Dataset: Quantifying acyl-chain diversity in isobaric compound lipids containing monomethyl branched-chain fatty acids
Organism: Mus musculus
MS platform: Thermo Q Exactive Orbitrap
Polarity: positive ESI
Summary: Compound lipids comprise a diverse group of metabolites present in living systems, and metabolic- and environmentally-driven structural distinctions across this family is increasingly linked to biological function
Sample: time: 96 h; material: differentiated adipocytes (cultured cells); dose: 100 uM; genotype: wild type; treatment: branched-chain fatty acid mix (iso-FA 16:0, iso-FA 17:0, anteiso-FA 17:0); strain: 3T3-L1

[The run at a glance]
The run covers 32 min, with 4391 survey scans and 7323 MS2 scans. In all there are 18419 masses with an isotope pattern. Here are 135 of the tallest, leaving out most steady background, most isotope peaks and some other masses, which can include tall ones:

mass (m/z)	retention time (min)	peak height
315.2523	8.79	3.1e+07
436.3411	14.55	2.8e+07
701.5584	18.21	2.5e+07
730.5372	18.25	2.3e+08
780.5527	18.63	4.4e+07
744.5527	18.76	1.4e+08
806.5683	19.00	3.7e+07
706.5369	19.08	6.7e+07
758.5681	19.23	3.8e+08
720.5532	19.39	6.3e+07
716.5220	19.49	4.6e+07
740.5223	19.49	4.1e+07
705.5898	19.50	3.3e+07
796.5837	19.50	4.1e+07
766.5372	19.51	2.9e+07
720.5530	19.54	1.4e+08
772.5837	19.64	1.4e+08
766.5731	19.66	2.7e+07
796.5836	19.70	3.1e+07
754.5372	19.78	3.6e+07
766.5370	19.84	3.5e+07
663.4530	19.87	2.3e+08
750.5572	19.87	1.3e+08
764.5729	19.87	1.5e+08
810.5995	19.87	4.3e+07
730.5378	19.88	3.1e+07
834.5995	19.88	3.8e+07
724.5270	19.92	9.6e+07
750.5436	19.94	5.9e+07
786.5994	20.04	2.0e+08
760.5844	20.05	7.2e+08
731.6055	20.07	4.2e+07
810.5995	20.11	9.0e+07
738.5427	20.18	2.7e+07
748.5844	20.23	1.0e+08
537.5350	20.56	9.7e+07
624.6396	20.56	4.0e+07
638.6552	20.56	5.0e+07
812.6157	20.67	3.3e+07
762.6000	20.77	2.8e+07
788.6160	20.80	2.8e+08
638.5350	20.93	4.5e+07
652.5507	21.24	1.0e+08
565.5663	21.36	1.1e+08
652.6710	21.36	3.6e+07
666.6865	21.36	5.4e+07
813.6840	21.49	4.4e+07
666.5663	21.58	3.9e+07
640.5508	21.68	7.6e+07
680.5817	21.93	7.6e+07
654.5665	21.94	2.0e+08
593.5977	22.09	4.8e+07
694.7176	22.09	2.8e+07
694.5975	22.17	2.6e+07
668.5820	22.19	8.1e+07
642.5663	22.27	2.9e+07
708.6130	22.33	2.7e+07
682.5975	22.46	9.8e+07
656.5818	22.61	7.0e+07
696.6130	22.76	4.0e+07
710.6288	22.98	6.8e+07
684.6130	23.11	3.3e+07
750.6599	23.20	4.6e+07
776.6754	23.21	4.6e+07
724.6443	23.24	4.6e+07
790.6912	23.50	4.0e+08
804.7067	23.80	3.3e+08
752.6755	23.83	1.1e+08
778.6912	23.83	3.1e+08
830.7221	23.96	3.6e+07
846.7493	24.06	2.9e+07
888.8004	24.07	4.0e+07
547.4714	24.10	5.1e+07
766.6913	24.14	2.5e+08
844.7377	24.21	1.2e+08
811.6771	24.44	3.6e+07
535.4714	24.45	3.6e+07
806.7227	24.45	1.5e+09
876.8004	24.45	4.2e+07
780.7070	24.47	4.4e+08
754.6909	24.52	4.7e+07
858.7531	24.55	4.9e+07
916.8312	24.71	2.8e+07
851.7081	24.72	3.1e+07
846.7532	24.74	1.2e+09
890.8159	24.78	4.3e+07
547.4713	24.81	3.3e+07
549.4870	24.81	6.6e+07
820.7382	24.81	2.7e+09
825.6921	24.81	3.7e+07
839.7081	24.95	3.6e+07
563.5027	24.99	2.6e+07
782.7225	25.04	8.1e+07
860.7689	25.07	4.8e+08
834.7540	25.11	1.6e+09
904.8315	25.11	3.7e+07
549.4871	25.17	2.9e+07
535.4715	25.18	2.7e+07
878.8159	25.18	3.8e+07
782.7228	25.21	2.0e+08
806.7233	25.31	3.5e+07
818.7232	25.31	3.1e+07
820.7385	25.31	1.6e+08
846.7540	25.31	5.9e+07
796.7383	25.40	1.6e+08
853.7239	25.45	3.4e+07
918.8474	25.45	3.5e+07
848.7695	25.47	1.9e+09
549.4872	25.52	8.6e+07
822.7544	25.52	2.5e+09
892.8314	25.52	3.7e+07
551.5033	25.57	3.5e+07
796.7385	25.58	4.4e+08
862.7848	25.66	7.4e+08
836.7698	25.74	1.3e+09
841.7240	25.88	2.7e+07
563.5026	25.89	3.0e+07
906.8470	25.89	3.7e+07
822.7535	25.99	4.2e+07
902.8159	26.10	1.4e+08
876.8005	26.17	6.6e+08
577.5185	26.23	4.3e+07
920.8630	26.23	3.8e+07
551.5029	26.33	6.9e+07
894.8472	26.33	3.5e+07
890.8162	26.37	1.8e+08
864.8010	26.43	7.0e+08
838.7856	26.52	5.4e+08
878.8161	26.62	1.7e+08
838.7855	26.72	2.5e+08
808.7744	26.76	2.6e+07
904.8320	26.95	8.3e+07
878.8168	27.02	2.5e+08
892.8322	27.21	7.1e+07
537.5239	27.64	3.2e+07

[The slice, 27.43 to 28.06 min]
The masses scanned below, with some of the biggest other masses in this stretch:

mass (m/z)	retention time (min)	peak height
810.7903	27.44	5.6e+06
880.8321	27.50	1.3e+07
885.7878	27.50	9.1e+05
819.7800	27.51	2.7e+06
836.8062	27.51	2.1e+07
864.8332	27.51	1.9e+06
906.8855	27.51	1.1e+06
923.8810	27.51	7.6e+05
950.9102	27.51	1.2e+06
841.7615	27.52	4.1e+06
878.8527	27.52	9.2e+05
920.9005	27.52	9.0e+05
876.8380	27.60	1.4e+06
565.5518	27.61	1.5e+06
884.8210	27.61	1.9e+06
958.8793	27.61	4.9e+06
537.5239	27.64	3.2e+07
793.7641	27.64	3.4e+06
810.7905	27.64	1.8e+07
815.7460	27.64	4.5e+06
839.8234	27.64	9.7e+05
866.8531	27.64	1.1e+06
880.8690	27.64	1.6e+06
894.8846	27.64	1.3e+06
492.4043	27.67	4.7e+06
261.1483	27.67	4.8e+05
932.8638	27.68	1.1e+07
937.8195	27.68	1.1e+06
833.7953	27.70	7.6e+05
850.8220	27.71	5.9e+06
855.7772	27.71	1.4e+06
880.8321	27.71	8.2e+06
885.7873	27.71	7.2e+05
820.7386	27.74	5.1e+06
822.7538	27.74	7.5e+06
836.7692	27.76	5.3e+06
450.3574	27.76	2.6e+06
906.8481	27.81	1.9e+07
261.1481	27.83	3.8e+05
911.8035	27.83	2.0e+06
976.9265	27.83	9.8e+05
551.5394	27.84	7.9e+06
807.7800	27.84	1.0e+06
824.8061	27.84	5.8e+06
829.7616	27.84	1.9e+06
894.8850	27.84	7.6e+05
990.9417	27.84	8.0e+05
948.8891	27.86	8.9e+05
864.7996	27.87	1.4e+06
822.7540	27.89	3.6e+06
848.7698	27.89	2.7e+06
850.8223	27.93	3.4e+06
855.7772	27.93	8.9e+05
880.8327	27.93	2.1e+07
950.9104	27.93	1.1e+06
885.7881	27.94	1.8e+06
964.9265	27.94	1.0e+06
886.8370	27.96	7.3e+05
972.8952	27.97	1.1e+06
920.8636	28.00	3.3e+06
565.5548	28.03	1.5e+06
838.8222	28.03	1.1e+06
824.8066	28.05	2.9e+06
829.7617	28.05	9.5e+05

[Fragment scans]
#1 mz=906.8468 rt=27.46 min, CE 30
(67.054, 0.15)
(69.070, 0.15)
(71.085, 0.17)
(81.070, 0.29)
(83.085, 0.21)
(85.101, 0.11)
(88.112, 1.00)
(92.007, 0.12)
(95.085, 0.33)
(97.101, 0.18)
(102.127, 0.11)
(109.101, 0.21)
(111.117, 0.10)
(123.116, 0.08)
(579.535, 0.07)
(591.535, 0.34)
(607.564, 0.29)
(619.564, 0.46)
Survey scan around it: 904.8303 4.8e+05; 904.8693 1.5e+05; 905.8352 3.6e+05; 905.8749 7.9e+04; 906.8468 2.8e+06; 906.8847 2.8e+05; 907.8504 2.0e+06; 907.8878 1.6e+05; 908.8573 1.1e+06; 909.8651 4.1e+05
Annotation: Composition C57H112NO6+; not identified further. Class: Glycerolipids.
Peaks: 619.564 C40H75O4+; 607.564 C39H75O4+; 591.535 C38H71O4+; 123.116 C9H15+; 111.117 C8H15+; 109.101 C8H13+; 97.101 C7H13+; 95.085 C7H11+; 85.101 C6H13+; 83.085 C6H11+; 81.070 C6H9+; 71.085 C5H11+; 69.070 C5H9+; 67.054 C5H7+

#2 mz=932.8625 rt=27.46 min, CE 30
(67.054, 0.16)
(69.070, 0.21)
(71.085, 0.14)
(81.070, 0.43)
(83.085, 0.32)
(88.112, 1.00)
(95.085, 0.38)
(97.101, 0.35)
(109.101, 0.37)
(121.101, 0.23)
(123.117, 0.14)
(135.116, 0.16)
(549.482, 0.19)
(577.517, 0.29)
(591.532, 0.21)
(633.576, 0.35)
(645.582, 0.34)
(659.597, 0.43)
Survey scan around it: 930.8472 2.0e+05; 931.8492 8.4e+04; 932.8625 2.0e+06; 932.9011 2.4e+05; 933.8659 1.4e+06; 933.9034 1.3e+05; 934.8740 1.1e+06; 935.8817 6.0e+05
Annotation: Composition C59H114NO6+; not identified further. Class: Glycerolipids.
Peaks: 659.597 C43H79O4+; 645.582 C42H77O4+; 591.532 C38H71O4+; 577.517 C37H69O4+; 135.116 C10H15+; 123.117 C9H15+; 121.101 C9H13+; 109.101 C8H13+; 97.101 C7H13+; 95.085 C7H11+; 83.085 C6H11+; 81.070 C6H9+; 71.085 C5H11+; 69.070 C5H9+; 67.054 C5H7+

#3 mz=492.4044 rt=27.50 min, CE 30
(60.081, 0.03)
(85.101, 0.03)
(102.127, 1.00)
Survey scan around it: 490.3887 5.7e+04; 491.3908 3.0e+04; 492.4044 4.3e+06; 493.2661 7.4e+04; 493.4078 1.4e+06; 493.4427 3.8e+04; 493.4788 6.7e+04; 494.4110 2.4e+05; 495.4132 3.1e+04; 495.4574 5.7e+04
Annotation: Best ion formula, uncertain: C30H54NO4+.

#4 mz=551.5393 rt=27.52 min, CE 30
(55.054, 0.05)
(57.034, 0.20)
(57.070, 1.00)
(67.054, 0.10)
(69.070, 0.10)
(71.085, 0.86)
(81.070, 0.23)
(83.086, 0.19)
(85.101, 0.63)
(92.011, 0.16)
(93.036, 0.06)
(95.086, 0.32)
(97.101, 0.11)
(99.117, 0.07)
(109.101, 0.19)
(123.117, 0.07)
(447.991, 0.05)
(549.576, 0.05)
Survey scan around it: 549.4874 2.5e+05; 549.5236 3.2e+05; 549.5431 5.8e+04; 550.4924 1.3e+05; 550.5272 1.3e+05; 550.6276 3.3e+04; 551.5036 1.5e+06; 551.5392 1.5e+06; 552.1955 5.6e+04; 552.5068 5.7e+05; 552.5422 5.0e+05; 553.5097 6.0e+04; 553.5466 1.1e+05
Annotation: Ranked ion formulas (unconfirmed): C36H71O3+, score 0.90. If right, neutral C36H70O3, [M+H]+. Under C36H71O3+: peaks explained: 123.117 C9H15+, 109.101 C8H13+, 99.117 C7H15+, 97.101 C7H13+, 95.086 C7H11+, 85.101 C6H13+, 83.086 C6H11+, 81.070 C6H9+, 71.085 C5H11+, 69.070 C5H9+, 67.054 C5H7+, 57.070 C4H9+, 57.034 C3H5O+, 55.054 C4H7+.

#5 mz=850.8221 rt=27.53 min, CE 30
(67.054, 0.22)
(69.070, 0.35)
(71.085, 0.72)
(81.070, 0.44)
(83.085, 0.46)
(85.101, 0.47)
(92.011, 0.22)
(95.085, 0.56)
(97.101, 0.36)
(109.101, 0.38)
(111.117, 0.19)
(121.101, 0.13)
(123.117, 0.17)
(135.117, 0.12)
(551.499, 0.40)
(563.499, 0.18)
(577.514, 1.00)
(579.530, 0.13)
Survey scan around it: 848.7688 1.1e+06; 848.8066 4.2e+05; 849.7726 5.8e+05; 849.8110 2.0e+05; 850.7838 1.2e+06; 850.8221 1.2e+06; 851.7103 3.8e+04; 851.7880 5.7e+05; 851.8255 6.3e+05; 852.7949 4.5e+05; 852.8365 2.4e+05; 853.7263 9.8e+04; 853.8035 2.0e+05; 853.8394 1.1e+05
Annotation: Best ion formula, uncertain: C54H108NO5+.
Peaks: 135.117 C10H15+; 123.117 C9H15+; 121.101 C9H13+; 111.117 C8H15+; 109.101 C8H13+; 97.101 C7H13+; 95.085 C7H11+; 85.101 C6H13+; 83.085 C6H11+; 81.070 C6H9+; 71.085 C5H11+; 69.070 C5H9+; 67.054 C5H7+

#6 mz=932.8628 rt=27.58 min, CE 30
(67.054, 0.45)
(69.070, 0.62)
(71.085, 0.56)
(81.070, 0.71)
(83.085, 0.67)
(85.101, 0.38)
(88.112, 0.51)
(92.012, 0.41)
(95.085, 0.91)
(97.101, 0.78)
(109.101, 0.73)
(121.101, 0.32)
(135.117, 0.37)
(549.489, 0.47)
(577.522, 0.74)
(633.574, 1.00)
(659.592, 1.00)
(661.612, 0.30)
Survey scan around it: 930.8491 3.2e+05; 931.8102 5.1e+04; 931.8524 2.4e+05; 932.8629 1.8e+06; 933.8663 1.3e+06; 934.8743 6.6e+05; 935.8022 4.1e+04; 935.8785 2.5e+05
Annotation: Composition C59H114NO6+; not identified further. Class: Glycerolipids.
Peaks: 661.612 C43H81O4+; 135.117 C10H15+; 121.101 C9H13+; 109.101 C8H13+; 97.101 C7H13+; 95.085 C7H11+; 85.101 C6H13+; 83.085 C6H11+; 81.070 C6H9+; 71.085 C5H11+; 69.070 C5H9+; 67.054 C5H7+

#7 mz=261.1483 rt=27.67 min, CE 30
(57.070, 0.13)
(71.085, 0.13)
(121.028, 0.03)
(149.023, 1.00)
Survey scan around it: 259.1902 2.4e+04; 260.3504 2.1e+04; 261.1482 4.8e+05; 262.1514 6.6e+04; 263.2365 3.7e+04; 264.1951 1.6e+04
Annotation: Composition C16H21O3+; not identified further. Class: Benzene and substituted derivatives.
Peaks: 149.023 C8H5O3+; 71.085 C5H11+; 57.070 C4H9+

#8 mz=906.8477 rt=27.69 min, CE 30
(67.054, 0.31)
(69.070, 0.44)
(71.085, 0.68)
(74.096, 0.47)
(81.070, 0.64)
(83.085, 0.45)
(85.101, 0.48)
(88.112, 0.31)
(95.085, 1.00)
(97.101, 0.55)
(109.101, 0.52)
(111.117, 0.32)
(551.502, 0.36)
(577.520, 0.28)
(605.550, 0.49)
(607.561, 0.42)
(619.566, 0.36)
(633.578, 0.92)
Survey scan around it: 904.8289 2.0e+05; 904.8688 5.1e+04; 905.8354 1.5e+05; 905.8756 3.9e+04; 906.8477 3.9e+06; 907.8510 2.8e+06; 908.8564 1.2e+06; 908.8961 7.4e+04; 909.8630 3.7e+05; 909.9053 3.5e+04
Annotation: Composition C57H112NO6+; not identified further. Class: Glycerolipids.
Peaks: 633.578 C41H77O4+; 619.566 C40H75O4+; 605.550 C39H73O4+; 551.502 C35H67O4+; 111.117 C8H15+; 109.101 C8H13+; 97.101 C7H13+; 95.085 C7H11+; 85.101 C6H13+; 83.085 C6H11+; 81.070 C6H9+; 71.085 C5H11+; 69.070 C5H9+; 67.054 C5H7+

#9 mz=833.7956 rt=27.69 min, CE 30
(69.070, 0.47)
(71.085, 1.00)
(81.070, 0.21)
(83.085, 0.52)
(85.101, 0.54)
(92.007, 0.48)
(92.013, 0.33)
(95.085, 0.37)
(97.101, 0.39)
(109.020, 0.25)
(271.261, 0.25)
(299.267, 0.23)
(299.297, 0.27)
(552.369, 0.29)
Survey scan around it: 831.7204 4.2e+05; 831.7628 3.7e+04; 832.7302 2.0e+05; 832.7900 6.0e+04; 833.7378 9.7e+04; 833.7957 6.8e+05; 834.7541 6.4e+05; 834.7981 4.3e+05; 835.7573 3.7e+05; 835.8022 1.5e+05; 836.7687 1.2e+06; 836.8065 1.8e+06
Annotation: Appears at about the same time as scan 5, and together they fit one molecule, C54H104O5, as [M+NH4]+ there and [M+H]+ here. From this scan alone: By mass alone: 97.101 C7H13+, 95.085 C7H11+, 85.101 C6H13+, 83.085 C6H11+, 81.070 C6H9+, 71.085 C5H11+, 69.070 C5H9+.

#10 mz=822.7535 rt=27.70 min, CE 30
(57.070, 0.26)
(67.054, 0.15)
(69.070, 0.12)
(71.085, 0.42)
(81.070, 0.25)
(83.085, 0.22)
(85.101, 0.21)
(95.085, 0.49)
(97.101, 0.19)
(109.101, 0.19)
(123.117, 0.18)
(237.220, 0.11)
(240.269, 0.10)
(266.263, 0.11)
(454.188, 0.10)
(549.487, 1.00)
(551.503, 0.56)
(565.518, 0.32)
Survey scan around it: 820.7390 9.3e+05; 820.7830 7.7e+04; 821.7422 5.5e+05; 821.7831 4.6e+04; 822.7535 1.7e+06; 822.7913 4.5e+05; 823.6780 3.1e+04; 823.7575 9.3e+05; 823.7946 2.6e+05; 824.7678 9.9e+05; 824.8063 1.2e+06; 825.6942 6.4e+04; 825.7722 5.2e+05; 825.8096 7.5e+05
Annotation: Lipid: TG 48:1 (C51H96O6, [M+NH4]+).
Peaks: 565.518 C36H69O4+; 551.503 C35H67O4+; 549.487 C35H65O4+; 240.269 C16H34N+; 237.220 C16H29O+; 123.117 C9H15+; 109.101 C8H13+; 97.101 C7H13+; 95.085 C7H11+; 85.101 C6H13+; 83.085 C6H11+; 81.070 C6H9+; 71.085 C5H11+; 69.070 C5H9+; 67.054 C5H7+; 57.070 C4H9+

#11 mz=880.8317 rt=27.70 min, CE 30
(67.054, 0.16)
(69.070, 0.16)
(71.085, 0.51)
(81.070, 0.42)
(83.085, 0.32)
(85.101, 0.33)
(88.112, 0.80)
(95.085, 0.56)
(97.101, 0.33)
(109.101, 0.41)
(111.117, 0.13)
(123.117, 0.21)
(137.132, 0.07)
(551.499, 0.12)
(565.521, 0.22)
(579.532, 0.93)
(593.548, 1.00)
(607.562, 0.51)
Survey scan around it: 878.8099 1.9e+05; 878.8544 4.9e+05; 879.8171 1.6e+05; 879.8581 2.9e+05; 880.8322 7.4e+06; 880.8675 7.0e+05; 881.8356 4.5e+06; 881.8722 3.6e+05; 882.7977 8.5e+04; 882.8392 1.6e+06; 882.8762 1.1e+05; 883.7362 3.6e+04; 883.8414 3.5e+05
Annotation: Composition C55H110NO6+; not identified further. Class: Glycerolipids.
Peaks: 593.548 C38H73O4+; 579.532 C37H71O4+; 137.132 C10H17+; 123.117 C9H15+; 111.117 C8H15+; 109.101 C8H13+; 97.101 C7H13+; 95.085 C7H11+; 85.101 C6H13+; 83.085 C6H11+; 81.070 C6H9+; 71.085 C5H11+; 69.070 C5H9+; 67.054 C5H7+

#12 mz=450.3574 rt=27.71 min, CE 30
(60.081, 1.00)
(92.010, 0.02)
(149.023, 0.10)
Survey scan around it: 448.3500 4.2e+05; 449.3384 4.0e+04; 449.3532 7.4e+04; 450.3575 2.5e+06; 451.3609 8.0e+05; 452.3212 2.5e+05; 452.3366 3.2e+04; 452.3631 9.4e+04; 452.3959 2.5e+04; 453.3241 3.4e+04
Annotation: Composition C27H48NO4+; not identified further.
Peaks: 149.023 C8H5O3+; 60.081 C3H10N+

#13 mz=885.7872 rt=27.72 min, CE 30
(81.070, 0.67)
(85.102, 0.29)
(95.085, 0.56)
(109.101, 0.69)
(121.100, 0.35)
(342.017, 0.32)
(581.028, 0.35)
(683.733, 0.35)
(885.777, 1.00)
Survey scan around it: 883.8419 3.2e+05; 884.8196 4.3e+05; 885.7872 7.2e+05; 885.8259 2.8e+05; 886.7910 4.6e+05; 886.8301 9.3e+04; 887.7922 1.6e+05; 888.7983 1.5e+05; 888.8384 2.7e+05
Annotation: Best ion formula, uncertain: C55H106NaO6+.
Peaks: 885.777 precursor; 121.100 C9H13+; 109.101 C8H13+; 95.085 C7H11+; 85.102 C6H13+; 81.070 C6H9+

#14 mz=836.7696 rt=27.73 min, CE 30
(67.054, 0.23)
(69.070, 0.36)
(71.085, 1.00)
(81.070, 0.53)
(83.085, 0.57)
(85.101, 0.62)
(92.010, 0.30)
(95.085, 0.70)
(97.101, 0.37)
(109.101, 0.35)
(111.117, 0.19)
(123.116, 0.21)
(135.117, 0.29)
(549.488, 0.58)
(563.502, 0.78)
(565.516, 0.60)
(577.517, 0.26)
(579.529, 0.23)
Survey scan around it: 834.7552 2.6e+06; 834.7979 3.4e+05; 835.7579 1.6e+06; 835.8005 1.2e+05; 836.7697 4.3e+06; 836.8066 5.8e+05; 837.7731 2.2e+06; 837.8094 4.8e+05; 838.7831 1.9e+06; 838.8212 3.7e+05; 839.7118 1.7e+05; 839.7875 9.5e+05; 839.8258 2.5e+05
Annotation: Lipid: TG 49:1 (C52H98O6, [M+NH4]+).
Peaks: 577.517 C37H69O4+; 565.516 C36H69O4+; 563.502 C36H67O4+; 549.488 C35H65O4+; 135.117 C10H15+; 123.116 C9H15+; 111.117 C8H15+; 109.101 C8H13+; 97.101 C7H13+; 95.085 C7H11+; 85.101 C6H13+; 83.085 C6H11+; 81.070 C6H9+; 71.085 C5H11+; 69.070 C5H9+; 67.054 C5H7+

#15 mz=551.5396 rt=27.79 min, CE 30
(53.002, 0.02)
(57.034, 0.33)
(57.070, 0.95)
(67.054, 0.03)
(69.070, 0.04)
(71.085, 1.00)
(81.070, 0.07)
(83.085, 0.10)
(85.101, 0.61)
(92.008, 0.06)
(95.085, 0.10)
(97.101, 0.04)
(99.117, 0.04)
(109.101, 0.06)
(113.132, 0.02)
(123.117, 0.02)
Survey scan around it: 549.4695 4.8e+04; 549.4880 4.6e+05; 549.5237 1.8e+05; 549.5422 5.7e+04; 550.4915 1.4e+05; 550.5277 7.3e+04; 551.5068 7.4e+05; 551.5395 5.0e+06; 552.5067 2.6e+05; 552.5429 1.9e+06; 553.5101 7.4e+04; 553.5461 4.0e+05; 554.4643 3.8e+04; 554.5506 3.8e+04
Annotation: Precursor ion composition C36H71O3+; no structure assigned.
Peaks: 109.101 C8H13+; 99.117 C7H15+; 97.101 C7H13+; 95.085 C7H11+; 85.101 C6H13+; 83.085 C6H11+; 81.070 C6H9+; 71.085 C5H11+; 69.070 C5H9+; 57.070 C4H9+; 57.034 C3H5O+

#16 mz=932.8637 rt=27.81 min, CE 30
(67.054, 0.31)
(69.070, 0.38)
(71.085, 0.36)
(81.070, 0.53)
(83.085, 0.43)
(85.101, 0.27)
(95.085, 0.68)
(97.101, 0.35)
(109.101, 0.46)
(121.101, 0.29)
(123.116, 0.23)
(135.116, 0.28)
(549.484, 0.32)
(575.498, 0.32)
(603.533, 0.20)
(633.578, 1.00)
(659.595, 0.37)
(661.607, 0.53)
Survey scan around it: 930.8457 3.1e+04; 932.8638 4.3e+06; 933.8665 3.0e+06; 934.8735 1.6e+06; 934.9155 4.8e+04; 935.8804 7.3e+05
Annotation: Composition C59H114NO6+; not identified further. Class: Glycerolipids.
Peaks: 659.595 C43H79O4+; 633.578 C41H77O4+; 603.533 C39H71O4+; 549.484 C35H65O4+; 135.116 C10H15+; 123.116 C9H15+; 121.101 C9H13+; 109.101 C8H13+; 97.101 C7H13+; 95.085 C7H11+; 85.101 C6H13+; 83.085 C6H11+; 81.070 C6H9+; 71.085 C5H11+; 69.070 C5H9+; 67.054 C5H7+

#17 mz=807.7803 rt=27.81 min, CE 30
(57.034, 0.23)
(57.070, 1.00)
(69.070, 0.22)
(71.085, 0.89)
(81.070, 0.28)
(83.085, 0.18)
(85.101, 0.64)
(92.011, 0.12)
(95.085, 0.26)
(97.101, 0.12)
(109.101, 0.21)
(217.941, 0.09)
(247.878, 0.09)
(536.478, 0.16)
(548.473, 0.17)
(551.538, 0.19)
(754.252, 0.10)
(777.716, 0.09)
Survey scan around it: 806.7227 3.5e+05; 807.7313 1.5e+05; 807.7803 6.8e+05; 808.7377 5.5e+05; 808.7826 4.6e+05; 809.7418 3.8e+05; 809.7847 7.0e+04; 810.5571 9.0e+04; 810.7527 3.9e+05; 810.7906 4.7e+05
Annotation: Best ion formula, uncertain: C52H103O5+.
Peaks: 551.538 C36H71O3+; 109.101 C8H13+; 97.101 C7H13+; 95.085 C7H11+; 85.101 C6H13+; 83.085 C6H11+; 81.070 C6H9+; 71.085 C5H11+; 69.070 C5H9+; 57.070 C4H9+; 57.034 C3H5O+

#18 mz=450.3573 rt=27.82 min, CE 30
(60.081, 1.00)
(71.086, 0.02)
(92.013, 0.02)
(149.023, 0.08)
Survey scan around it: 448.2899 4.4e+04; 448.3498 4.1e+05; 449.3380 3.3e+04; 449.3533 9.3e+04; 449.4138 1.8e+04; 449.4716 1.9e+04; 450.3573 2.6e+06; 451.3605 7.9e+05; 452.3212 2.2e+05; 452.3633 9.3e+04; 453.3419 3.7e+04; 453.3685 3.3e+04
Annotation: Best ion formula, uncertain: C27H48NO4+.
Peaks: 149.023 C8H5O3+; 60.081 C3H10N+

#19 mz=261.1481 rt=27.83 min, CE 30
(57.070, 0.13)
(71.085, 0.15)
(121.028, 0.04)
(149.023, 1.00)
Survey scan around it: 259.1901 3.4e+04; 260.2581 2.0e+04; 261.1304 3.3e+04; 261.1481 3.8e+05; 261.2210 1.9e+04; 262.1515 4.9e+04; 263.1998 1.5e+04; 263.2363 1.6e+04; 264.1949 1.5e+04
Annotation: Composition C16H21O3+; not identified further. Class: Benzene and substituted derivatives.
Peaks: 149.023 C8H5O3+; 71.085 C5H11+; 57.070 C4H9+

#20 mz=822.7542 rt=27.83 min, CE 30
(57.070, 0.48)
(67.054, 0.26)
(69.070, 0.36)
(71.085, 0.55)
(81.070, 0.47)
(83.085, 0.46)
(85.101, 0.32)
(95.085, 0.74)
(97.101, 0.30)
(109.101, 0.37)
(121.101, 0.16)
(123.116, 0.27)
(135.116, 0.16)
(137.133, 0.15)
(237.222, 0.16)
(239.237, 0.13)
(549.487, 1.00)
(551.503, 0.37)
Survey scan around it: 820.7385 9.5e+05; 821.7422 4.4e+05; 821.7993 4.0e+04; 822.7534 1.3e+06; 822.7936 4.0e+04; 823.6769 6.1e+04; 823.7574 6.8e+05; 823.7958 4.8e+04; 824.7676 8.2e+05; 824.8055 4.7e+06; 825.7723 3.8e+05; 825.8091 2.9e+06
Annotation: Lipid: TG 48:1 (C51H96O6, [M+NH4]+). Only the total of carbons and double bonds is known.
Peaks: 551.503 C35H67O4+; 549.487 C35H65O4+; 237.222 C16H29O+; 137.133 C10H17+; 135.116 C10H15+; 123.116 C9H15+; 121.101 C9H13+; 109.101 C8H13+; 97.101 C7H13+; 95.085 C7H11+; 85.101 C6H13+; 83.085 C6H11+; 81.070 C6H9+; 71.085 C5H11+; 69.070 C5H9+; 67.054 C5H7+; 57.070 C4H9+

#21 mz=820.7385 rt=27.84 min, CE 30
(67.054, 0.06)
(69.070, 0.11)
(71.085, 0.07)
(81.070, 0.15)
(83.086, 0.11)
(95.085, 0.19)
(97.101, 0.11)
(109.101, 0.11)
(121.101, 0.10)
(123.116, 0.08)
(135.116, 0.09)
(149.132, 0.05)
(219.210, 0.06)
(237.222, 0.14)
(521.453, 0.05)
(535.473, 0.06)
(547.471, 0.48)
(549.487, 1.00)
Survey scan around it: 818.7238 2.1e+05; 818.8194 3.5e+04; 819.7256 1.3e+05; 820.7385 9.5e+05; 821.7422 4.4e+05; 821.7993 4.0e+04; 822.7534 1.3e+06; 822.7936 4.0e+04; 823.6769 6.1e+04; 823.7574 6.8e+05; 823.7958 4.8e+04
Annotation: [M+NH4]+ of TG 48:2, C51H94O6 (rule-based lipid annotation).
Peaks: 549.487 C35H65O4+; 547.471 C35H63O4+; 521.453 C33H61O4+; 237.222 C16H29O+; 219.210 C16H27+; 149.132 C11H17+; 135.116 C10H15+; 123.116 C9H15+; 121.101 C9H13+; 109.101 C8H13+; 97.101 C7H13+; 95.085 C7H11+; 83.086 C6H11+; 81.070 C6H9+; 71.085 C5H11+; 69.070 C5H9+; 67.054 C5H7+

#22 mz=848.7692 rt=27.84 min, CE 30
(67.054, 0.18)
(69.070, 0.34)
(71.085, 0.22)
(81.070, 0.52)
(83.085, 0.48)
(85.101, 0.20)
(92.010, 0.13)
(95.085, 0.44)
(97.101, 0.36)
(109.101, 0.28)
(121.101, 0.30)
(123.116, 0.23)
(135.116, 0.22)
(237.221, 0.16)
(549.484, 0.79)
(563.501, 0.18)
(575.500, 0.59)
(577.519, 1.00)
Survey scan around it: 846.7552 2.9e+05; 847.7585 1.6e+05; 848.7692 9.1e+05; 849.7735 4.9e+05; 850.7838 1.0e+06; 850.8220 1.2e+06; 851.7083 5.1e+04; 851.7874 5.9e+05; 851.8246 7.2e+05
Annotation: triacylglycerol; TG 50:2; C53H98O6; [M+NH4]+.
Peaks: 577.519 C37H69O4+; 575.500 C37H67O4+; 563.501 C36H67O4+; 237.221 C16H29O+; 135.116 C10H15+; 123.116 C9H15+; 121.101 C9H13+; 109.101 C8H13+; 97.101 C7H13+; 95.085 C7H11+; 85.101 C6H13+; 83.085 C6H11+; 81.070 C6H9+; 71.085 C5H11+; 69.070 C5H9+; 67.054 C5H7+

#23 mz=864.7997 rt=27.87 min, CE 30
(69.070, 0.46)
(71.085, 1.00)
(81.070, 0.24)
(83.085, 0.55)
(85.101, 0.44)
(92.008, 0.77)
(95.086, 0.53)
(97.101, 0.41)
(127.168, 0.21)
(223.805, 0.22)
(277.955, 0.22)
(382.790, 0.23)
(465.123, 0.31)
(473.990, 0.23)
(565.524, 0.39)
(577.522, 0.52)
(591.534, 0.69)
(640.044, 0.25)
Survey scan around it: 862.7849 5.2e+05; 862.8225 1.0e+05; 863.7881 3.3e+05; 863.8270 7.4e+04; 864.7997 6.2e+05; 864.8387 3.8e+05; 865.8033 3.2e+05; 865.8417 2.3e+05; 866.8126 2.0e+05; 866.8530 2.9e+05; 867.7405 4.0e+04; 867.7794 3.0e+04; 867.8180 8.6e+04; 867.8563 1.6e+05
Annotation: Likely formula C54H102O6 ([M+NH4]+, ion C54H106NO6+). Class: Glycerolipids.
Peaks: 591.534 C38H71O4+; 97.101 C7H13+; 95.086 C7H11+; 85.101 C6H13+; 83.085 C6H11+; 81.070 C6H9+; 71.085 C5H11+; 69.070 C5H9+

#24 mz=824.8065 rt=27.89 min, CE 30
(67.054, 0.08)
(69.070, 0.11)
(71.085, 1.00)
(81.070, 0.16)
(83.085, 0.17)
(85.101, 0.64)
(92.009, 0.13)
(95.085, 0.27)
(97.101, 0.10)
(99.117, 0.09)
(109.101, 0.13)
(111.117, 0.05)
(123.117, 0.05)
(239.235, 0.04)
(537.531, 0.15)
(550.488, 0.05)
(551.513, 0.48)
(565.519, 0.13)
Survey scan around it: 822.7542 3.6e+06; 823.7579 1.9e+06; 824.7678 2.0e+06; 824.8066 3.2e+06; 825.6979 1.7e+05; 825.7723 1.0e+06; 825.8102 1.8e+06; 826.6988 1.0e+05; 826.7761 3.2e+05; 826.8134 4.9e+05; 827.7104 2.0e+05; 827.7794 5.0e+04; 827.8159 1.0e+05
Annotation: Elutes with scan 17, and together they fit one molecule, C52H102O5, as [M+H]+ there and [M+NH4]+ here. So this ion is probably C52H106NO5+.
Peaks: 123.117 C9H15+; 111.117 C8H15+; 109.101 C8H13+; 99.117 C7H15+; 97.101 C7H13+; 95.085 C7H11+; 85.101 C6H13+; 83.085 C6H11+; 81.070 C6H9+; 71.085 C5H11+; 69.070 C5H9+; 67.054 C5H7+

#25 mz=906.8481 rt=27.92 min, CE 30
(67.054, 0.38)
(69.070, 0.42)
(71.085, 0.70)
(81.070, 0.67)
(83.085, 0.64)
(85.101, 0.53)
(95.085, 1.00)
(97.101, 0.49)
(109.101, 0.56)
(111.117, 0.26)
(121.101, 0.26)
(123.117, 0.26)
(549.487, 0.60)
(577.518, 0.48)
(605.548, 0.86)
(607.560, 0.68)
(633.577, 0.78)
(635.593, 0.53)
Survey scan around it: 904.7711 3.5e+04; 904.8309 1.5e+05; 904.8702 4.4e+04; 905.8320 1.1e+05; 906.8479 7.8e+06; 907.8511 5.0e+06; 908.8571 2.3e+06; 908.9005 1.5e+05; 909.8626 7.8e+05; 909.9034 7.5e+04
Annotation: Composition C57H112NO6+; not identified further. Class: Glycerolipids.
Peaks: 605.548 C39H73O4+; 577.518 C37H69O4+; 549.487 C35H65O4+; 123.117 C9H15+; 121.101 C9H13+; 111.117 C8H15+; 109.101 C8H13+; 97.101 C7H13+; 95.085 C7H11+; 85.101 C6H13+; 83.085 C6H11+; 81.070 C6H9+; 71.085 C5H11+; 69.070 C5H9+; 67.054 C5H7+

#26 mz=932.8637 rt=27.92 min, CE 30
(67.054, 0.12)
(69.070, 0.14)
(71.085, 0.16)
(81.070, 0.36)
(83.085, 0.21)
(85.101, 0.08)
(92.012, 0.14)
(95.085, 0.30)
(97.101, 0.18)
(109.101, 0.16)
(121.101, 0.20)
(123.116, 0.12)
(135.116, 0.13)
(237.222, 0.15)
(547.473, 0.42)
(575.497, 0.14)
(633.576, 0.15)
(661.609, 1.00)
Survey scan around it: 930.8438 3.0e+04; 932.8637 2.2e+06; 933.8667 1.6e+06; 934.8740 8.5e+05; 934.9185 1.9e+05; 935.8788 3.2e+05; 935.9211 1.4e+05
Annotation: triacylglycerol; TG 56:2; C59H110O6; [M+NH4]+.
Peaks: 661.609 C43H81O4+; 135.116 C10H15+; 123.116 C9H15+; 121.101 C9H13+; 109.101 C8H13+; 97.101 C7H13+; 95.085 C7H11+; 85.101 C6H13+; 83.085 C6H11+; 81.070 C6H9+; 71.085 C5H11+; 69.070 C5H9+; 67.054 C5H7+

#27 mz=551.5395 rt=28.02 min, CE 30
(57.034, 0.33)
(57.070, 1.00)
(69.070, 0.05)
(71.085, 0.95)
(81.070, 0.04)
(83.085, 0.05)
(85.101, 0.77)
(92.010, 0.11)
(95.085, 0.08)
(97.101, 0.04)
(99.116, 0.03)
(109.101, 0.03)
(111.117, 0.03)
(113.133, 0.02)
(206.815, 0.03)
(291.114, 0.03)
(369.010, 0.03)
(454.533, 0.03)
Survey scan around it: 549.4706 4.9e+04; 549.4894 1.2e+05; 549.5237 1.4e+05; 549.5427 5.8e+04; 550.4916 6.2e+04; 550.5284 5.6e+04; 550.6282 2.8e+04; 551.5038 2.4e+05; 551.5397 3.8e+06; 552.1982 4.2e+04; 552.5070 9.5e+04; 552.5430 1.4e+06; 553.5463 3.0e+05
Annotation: Precursor ion composition C36H71O3+; no structure assigned.
Peaks: 97.101 C7H13+; 95.085 C7H11+; 85.101 C6H13+; 83.085 C6H11+; 71.085 C5H11+; 69.070 C5H9+; 57.070 C4H9+; 57.034 C3H5O+

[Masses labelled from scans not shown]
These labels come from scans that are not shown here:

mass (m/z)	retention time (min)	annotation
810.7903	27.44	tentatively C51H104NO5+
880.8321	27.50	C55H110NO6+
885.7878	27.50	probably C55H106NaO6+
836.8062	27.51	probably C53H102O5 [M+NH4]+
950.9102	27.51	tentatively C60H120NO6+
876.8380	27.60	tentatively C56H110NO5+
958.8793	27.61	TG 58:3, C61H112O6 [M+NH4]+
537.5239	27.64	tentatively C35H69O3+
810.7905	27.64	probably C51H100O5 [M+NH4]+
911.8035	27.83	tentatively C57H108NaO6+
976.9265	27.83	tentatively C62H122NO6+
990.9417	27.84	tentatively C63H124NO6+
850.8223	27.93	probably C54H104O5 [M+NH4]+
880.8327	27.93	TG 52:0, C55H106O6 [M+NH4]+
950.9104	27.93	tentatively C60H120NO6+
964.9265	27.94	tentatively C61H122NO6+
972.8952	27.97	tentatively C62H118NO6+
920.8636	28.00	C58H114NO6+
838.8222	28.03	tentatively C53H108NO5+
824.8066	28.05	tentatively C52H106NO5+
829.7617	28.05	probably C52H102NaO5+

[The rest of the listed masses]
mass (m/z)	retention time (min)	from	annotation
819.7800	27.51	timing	probably [M+H]+ of the molecule that gives 836.8062 (C53H102O5)
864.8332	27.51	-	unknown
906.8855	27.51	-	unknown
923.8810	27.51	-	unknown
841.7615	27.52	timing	probably [M+Na]+ of the molecule that gives 836.8062 (C53H102O5)
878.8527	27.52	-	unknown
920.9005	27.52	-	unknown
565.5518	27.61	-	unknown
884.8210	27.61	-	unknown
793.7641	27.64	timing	probably [M+H]+ of the molecule that gives 810.7905 (C51H100O5)
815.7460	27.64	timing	probably [M+Na]+ of the molecule that gives 810.7905 (C51H100O5)
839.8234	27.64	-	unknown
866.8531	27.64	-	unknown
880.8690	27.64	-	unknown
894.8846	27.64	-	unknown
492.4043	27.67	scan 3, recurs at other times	tentatively C30H54NO4+ (perhaps background, or a peak's tail)
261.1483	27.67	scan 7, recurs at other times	C16H21O3+ (perhaps background, or a peak's tail)
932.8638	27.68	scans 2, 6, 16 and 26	TG 56:2, C59H110O6 [M+NH4]+
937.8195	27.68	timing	probably [M+Na]+ of the molecule that gives 932.8638 (TG 56:2)
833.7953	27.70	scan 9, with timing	probably [M+H]+ of the molecule that gives 850.8220 (tentatively C54H104O5)
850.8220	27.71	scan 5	tentatively C54H108NO5+, which with 833.7953 and 855.7772 fits [M+NH4]+ of C54H104O5
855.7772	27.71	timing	probably [M+Na]+ of the molecule that gives 850.8220 (tentatively C54H104O5)
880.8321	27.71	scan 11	C55H110NO6+
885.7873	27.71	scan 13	tentatively C55H106NaO6+
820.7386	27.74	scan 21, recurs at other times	TG 48:2, C51H94O6 [M+NH4]+ (perhaps background, or a peak's tail)
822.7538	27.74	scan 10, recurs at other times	TG 48:1, C51H96O6 [M+NH4]+ (perhaps background, or a peak's tail)
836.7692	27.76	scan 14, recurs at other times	TG 49:1, C52H98O6 [M+NH4]+ (perhaps background, or a peak's tail)
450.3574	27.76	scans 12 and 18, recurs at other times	C27H48NO4+ (perhaps background, or a peak's tail)
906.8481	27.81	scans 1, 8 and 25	C57H112NO6+
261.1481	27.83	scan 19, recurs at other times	C16H21O3+ (perhaps background, or a peak's tail)
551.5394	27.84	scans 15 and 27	C36H71O3+
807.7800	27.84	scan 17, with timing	probably [M+H]+ of the molecule that gives 824.8061 (C52H102O5)
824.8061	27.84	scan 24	probably C52H102O5 [M+NH4]+
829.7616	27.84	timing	probably [M+Na]+ of the molecule that gives 824.8061 (C52H102O5)
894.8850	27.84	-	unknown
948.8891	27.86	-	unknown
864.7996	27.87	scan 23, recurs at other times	probably C54H102O6 [M+NH4]+ (perhaps background, or a peak's tail)
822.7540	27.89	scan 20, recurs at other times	TG 48:1, C51H96O6 [M+NH4]+ (perhaps background, or a peak's tail)
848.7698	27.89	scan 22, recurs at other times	TG 50:2, C53H98O6 [M+NH4]+ (perhaps background, or a peak's tail)
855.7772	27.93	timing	probably [M+Na]+ of the molecule that gives 850.8223 (C54H104O5)
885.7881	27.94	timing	probably [M+Na]+ of the molecule that gives 880.8327 (TG 52:0)
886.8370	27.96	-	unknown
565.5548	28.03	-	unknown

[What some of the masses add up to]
- At 27.51 min, 3 masses probably come from one molecule, C53H102O5: 836.8062 [M+NH4]+, 819.7800 [M+H]+ and 841.7615 [M+Na]+.
- At 27.64 min, 3 masses probably come from one molecule, C51H100O5: 810.7905 [M+NH4]+, 793.7641 [M+H]+ and 815.7460 [M+Na]+.
- At 27.68 min, 2 masses probably come from one molecule, TG 56:2 (C59H110O6): 932.8638 [M+NH4]+ and 937.8195 [M+Na]+.
- At 27.71 min, 3 masses probably come from one molecule, C54H104O5: 850.8220 [M+NH4]+, 833.7953 [M+H]+ and 855.7772 [M+Na]+.
- At 27.84 min, 3 masses probably come from one molecule, C52H102O5: 824.8061 [M+NH4]+, 807.7800 [M+H]+ and 829.7616 [M+Na]+.
- At 27.93 min, 2 masses probably come from one molecule, TG 52:0 (C55H106O6): 880.8327 [M+NH4]+ and 885.7881 [M+Na]+.
- At 27.93 min, 2 masses probably come from one molecule, C54H104O5: 850.8223 [M+NH4]+ and 855.7772 [M+Na]+.